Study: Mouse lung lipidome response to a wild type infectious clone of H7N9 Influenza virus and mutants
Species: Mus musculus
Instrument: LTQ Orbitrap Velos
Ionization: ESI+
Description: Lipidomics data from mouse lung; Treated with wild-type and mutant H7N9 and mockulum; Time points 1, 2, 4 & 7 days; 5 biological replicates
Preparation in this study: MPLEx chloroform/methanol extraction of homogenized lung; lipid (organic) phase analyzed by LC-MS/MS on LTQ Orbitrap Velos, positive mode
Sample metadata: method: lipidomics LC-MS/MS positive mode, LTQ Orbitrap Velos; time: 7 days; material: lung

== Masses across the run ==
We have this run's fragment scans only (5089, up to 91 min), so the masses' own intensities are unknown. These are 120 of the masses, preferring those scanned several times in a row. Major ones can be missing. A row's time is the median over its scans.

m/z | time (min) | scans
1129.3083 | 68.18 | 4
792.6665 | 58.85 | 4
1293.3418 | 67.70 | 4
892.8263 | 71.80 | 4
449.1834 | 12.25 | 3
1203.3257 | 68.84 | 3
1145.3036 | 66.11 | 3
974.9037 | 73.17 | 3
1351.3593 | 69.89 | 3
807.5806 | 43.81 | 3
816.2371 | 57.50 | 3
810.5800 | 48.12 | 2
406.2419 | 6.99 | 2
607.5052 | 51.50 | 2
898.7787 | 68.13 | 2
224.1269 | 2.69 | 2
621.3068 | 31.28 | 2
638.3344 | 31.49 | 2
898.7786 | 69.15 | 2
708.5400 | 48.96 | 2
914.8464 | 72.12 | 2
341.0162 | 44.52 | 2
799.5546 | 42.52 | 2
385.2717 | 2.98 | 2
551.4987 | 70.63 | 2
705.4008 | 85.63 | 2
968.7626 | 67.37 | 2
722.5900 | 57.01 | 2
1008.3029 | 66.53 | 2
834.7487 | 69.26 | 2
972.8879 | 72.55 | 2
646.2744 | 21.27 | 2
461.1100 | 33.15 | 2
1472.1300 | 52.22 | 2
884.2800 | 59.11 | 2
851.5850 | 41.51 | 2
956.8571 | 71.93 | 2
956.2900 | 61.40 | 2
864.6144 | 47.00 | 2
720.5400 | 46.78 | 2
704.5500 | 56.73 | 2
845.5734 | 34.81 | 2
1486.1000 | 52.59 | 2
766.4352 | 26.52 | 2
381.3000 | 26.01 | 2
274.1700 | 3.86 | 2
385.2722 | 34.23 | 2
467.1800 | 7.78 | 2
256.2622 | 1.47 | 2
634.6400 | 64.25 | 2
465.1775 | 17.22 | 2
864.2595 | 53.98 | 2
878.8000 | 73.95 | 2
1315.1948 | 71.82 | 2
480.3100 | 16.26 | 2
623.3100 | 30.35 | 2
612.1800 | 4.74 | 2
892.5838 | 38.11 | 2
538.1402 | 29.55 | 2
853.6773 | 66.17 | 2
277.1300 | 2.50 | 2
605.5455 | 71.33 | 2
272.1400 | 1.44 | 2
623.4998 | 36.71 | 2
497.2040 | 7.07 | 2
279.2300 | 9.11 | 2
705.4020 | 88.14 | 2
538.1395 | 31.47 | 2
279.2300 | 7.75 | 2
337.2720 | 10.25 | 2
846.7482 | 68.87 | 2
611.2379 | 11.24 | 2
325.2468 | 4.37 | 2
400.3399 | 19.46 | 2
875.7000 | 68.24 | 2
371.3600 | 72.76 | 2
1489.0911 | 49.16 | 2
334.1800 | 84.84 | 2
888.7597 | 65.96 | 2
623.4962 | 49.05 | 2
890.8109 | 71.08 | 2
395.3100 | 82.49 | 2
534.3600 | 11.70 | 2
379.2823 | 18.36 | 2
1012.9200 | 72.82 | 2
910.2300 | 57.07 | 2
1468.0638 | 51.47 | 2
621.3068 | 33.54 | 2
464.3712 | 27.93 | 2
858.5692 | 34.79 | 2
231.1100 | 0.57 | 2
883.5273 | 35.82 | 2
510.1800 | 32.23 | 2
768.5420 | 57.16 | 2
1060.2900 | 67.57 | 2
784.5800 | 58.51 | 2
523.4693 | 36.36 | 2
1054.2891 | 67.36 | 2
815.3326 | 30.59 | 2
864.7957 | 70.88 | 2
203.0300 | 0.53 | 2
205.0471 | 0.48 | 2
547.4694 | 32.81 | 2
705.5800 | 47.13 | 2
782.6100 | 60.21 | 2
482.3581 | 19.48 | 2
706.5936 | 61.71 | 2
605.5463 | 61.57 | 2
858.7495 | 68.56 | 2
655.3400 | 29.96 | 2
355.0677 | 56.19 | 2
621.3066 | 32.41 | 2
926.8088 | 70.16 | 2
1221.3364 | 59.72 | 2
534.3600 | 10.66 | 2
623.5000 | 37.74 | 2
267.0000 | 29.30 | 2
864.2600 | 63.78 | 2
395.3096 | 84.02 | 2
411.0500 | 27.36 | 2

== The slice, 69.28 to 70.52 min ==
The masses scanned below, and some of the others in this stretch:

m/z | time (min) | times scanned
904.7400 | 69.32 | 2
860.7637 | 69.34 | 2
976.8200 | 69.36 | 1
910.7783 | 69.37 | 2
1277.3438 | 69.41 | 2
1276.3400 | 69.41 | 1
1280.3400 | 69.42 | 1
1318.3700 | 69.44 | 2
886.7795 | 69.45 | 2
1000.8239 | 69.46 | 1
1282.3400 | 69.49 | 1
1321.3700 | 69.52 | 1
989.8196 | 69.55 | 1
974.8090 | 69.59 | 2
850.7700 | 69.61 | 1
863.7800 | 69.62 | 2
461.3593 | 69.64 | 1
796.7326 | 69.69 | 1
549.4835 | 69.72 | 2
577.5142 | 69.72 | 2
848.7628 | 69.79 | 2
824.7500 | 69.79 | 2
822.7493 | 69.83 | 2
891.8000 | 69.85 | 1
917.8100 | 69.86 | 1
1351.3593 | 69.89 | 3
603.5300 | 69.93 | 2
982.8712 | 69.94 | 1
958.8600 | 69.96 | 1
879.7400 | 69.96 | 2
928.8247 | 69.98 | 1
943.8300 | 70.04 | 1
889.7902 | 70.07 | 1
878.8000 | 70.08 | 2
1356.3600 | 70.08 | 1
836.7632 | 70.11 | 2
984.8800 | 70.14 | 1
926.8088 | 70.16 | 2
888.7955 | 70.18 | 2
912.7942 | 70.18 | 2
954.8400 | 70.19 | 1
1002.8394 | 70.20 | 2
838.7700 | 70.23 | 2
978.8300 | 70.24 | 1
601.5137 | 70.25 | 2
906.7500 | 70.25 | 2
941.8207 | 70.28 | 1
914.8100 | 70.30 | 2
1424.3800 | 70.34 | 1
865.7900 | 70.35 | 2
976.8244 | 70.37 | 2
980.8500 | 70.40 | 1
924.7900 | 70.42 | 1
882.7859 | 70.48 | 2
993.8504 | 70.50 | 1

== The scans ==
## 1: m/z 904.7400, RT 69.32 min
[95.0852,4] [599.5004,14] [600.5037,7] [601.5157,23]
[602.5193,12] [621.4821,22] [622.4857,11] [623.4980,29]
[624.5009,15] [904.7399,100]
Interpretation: Fragments with one fitting formula: 95.0852 C7H11+.

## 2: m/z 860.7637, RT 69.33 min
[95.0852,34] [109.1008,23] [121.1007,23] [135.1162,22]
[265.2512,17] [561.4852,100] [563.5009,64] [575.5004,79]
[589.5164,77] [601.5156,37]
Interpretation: Level 3: TG 51:3 | C54H98O6 | [M+NH4]+.

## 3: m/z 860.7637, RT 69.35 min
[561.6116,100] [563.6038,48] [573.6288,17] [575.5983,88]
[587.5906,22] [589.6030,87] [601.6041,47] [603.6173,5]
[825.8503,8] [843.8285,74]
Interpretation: Ion formula probably C54H102NO6+.

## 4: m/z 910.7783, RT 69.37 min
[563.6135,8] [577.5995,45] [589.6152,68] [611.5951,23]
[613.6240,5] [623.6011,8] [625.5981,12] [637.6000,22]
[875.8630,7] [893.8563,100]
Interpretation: Ion formula probably C58H104NO6+.

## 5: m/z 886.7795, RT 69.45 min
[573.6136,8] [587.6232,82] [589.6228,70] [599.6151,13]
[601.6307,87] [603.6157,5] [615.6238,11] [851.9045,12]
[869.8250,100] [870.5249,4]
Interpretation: Ion formula probably C56H104NO6+.

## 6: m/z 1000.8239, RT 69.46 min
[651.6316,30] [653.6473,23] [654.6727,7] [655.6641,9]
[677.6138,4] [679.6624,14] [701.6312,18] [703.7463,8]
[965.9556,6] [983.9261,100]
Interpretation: Ion formula probably C65H110NO6+. Much of the strong signal is not assigned to this ion.

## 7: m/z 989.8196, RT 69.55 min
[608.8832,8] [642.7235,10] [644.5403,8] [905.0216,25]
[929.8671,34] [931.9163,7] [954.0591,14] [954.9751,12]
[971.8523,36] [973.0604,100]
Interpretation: Ion formula probably C56H114N2O9P+. Much of the strong signal is not assigned to this ion.

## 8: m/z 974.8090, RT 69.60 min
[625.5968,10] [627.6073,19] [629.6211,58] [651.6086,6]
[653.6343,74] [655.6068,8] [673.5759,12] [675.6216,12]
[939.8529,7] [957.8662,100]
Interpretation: Ion formula probably C63H108NO6+.

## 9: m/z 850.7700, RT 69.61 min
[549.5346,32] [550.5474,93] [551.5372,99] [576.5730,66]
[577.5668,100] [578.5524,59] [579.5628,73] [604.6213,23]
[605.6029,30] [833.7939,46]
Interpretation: Ion formula probably C53H102NO6+. The selected precursor is its M+2 isotope peak.

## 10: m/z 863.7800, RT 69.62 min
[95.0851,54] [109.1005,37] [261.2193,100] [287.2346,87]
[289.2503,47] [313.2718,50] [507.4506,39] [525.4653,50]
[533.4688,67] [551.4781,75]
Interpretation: Fragments with one fitting formula: 109.1005 C8H13+, 95.0851 C7H11+.

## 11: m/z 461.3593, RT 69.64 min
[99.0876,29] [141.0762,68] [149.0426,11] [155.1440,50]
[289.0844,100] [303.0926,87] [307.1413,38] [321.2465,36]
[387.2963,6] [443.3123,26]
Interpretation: The ion is C29H49O4+. A better scan would help confirm this. Much of the strong signal is not assigned to this ion.

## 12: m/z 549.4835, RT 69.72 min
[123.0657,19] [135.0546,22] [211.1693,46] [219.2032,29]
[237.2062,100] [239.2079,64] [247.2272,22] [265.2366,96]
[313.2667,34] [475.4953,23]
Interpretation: The ion is C35H65O4+. A better scan would help confirm this.

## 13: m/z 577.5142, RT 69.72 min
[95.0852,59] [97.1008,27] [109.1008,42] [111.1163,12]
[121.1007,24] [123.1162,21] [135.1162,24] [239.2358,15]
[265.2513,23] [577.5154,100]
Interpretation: The ion is C37H69O4+. Confidence 1.00. Class: Glycerolipids.

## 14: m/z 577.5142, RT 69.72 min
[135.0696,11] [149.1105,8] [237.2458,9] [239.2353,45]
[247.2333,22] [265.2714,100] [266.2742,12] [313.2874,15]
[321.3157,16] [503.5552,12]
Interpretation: The ion is C37H69O4+. A better scan would help confirm this.

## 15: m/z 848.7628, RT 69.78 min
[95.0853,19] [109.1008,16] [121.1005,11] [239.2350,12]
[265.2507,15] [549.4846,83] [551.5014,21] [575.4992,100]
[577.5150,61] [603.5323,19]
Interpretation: [M+NH4]+ of TG 50:2, C53H98O6 (rule-based lipid annotation). Only the total of carbons and double bonds is known.

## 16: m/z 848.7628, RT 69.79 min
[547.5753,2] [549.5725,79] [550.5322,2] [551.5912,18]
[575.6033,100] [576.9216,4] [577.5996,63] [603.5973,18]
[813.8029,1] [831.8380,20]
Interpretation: The ion is C53H102NO6+. A better scan would help confirm this.

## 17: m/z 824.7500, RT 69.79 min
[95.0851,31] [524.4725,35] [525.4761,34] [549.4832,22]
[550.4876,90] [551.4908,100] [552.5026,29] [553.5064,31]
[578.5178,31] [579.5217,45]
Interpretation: Fragments with one fitting formula: 95.0851 C7H11+.

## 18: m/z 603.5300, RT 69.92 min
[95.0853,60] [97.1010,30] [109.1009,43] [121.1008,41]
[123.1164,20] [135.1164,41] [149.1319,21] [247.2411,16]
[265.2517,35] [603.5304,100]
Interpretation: The ion is C39H71O4+. Confidence 1.00. Class: Glycerolipids.

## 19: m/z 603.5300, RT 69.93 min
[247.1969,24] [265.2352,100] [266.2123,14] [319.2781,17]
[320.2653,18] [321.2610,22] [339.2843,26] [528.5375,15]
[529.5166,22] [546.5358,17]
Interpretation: Ion formula probably C39H71O4+. Much of the strong signal is not assigned to this ion.

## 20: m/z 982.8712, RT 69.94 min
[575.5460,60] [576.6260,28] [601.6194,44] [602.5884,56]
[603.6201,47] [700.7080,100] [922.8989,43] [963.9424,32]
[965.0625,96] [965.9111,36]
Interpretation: Ion formula probably C63H116NO6+.

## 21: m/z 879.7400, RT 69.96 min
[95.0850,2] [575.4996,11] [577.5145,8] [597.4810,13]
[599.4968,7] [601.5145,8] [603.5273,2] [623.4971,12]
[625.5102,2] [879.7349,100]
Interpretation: Likely formula C55H100O6 ([M+Na]+, ion C55H100NaO6+). Confidence 0.98. Class: Glycerolipids.

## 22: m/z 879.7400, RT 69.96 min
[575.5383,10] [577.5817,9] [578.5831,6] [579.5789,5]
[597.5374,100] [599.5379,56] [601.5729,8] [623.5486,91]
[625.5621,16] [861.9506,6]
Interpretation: The ion is C55H100NaO6+. A better scan would help confirm this.

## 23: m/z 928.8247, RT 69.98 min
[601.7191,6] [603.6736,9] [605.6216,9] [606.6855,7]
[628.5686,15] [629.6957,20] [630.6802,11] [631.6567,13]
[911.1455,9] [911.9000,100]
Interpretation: Ion formula probably C59H110NO6+. Much of the strong signal is not assigned to this ion.

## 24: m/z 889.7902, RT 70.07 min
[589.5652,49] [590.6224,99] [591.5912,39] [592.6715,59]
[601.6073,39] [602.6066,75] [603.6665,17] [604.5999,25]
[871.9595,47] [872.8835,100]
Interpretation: Ion formula probably C55H105N2O6+. This ion alone may not settle the call. Confidence 0.76.

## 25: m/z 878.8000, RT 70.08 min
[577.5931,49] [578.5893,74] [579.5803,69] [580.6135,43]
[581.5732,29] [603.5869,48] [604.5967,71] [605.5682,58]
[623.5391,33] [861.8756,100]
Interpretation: Ion formula probably C55H106NO6+. The selected precursor is its M+2 isotope peak.

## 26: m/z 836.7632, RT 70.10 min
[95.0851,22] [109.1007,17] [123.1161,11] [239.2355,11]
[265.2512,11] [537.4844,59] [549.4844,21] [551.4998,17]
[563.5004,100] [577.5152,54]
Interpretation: triacylglycerol; TG 49:1; C52H98O6; [M+NH4]+.

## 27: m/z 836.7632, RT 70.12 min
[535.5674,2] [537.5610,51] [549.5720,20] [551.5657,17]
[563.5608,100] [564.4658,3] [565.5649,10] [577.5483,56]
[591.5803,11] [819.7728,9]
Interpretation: The ion is C52H102NO6+. A better scan would help confirm this.

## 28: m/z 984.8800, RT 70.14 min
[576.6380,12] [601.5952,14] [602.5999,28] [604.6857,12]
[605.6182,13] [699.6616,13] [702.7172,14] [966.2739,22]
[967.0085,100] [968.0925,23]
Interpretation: Ion formula probably C63H116NO6+. The selected precursor is its M+2 isotope peak.

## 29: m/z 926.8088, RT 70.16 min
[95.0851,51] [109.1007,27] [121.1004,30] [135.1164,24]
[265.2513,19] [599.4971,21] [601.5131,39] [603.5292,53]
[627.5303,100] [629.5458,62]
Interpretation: triacylglycerol; TG 56:5; C59H104O6; [M+NH4]+. Sum composition; the individual chains are not resolved.

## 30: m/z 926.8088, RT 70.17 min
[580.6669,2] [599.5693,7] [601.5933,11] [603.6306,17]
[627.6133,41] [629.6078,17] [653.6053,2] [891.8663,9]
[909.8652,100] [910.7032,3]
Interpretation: The ion is C59H108NO6+. A better scan would help confirm this. Much of the strong signal is not assigned to this ion.

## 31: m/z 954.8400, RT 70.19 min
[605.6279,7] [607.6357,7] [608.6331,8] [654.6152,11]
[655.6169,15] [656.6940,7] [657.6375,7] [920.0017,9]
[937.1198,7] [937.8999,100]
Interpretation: Ion formula probably C61H112NO6+. Much of the strong signal is not assigned to this ion.

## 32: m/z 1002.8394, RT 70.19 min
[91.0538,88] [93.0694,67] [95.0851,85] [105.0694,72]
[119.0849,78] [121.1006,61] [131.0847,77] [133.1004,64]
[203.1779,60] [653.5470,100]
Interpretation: triacylglycerol; TG 62:9; C65H108O6; [M+NH4]+.

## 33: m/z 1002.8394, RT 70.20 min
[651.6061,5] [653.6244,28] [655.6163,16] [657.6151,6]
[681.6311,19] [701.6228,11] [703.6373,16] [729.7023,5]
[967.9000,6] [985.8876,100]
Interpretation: The ion is C65H112NO6+. A better scan would help confirm this. Much of the strong signal is not assigned to this ion.

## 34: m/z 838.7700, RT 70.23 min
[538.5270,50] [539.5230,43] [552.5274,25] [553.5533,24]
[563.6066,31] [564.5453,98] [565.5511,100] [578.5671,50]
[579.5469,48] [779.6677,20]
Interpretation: Ion formula probably C52H102NO6+. The selected precursor is its M+2 isotope peak. Confidence 0.84.

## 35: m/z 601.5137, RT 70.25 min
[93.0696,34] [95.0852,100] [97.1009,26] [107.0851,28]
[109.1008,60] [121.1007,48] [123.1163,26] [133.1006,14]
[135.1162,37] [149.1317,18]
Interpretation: Likely formula C39H70O5 ([M+H-H2O]+, ion C39H69O4+). Confidence 0.84.

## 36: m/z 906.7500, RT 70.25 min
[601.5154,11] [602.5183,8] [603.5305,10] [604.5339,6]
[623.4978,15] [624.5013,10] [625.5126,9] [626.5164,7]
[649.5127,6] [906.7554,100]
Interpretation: [M+NH4]+ of TG 55:8, C58H96O6 (rule-based lipid annotation). Sum composition; the individual chains are not resolved.

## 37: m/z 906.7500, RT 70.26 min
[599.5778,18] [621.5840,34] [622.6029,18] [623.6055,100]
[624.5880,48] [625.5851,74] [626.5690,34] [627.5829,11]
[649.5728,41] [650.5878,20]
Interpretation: Ion formula probably C58H100NO6+.

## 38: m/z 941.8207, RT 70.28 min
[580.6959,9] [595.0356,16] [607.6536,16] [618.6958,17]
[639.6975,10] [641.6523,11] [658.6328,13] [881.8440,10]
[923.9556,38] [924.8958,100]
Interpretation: Ion formula probably C59H109N2O6+. This ion alone may not settle the call.

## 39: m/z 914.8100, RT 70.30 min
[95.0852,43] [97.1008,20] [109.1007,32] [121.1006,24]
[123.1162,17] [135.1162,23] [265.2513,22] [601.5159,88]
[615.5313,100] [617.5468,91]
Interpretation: Level 3: TG 55:4 | C58H104O6 | [M+NH4]+.

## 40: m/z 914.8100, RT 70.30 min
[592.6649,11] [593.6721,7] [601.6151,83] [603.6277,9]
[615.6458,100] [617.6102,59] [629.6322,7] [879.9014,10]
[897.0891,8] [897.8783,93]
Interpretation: The ion is C58H108NO6+. A better scan would help confirm this.

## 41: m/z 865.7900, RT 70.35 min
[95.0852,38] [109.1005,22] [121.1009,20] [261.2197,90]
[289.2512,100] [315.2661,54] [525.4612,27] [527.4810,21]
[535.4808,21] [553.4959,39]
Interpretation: Ion formula probably C53H105N2O6+. This ion alone may not settle the call. Confidence 0.71.

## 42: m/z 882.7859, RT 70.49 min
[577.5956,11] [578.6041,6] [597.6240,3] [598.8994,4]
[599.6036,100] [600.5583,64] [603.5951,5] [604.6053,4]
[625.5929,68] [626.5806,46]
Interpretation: Ion formula probably C57H104NO5+. A better scan would help confirm this.

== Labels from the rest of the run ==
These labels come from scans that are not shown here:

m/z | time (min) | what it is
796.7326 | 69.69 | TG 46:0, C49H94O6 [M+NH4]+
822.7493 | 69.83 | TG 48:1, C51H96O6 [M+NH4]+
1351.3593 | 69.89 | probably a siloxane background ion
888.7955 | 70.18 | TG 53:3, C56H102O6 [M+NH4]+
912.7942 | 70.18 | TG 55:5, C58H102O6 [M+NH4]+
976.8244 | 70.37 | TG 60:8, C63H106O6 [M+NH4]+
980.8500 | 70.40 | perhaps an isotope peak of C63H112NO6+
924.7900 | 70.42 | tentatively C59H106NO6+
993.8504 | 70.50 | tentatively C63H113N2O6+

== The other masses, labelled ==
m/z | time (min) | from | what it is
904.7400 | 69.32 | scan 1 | unassigned
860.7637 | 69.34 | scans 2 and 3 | TG 51:3, C54H98O6 [M+NH4]+
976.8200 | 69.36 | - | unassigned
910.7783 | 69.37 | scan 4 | tentatively C58H104NO6+
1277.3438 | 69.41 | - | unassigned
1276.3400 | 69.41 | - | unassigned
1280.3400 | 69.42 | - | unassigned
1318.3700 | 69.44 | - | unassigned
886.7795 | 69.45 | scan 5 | tentatively C56H104NO6+
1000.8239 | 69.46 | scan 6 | tentatively C65H110NO6+ (the spectrum may be mixed)
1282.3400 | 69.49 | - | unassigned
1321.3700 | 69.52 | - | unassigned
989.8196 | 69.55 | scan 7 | tentatively C56H114N2O9P+ (the spectrum may be mixed)
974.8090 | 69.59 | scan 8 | tentatively C63H108NO6+
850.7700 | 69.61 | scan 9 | perhaps an isotope peak of C53H102NO6+
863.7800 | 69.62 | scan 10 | unassigned
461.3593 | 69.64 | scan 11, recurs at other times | probably C29H49O4+ (the spectrum may be mixed) (perhaps background, or a peak's tail)
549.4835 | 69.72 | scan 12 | probably C35H65O4+
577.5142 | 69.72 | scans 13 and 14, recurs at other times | C37H69O4+ (perhaps background, or a peak's tail)
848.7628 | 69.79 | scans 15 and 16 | TG 50:2, C53H98O6 [M+NH4]+
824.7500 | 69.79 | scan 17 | unassigned
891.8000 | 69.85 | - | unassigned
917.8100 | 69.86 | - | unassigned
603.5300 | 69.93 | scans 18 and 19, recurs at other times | C39H71O4+ (perhaps background, or a peak's tail)
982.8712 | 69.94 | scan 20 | tentatively C63H116NO6+
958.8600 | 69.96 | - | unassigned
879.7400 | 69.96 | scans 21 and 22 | probably C55H100O6 [M+Na]+
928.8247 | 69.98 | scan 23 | tentatively C59H110NO6+ (the spectrum may be mixed)
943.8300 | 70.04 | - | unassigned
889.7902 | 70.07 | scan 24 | tentatively C55H105N2O6+
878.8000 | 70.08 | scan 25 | perhaps an isotope peak of C55H106NO6+
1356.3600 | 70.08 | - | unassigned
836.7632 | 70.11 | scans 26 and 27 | TG 49:1, C52H98O6 [M+NH4]+
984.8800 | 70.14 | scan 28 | perhaps an isotope peak of C63H116NO6+
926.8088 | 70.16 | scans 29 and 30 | TG 56:5, C59H104O6 [M+NH4]+
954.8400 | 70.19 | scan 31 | tentatively C61H112NO6+ (the spectrum may be mixed)
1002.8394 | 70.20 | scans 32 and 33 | TG 62:9, C65H108O6 [M+NH4]+
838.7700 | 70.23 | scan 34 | perhaps an isotope peak of C52H102NO6+
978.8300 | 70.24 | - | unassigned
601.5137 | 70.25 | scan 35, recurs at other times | probably C39H70O5 [M+H-H2O]+ (perhaps background, or a peak's tail)
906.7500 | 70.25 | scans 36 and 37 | TG 55:8, C58H96O6 [M+NH4]+
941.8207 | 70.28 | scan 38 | tentatively C59H109N2O6+
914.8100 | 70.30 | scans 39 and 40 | TG 55:4, C58H104O6 [M+NH4]+
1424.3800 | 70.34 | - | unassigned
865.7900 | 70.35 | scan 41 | tentatively C53H105N2O6+
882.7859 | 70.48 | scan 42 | tentatively C57H104NO5+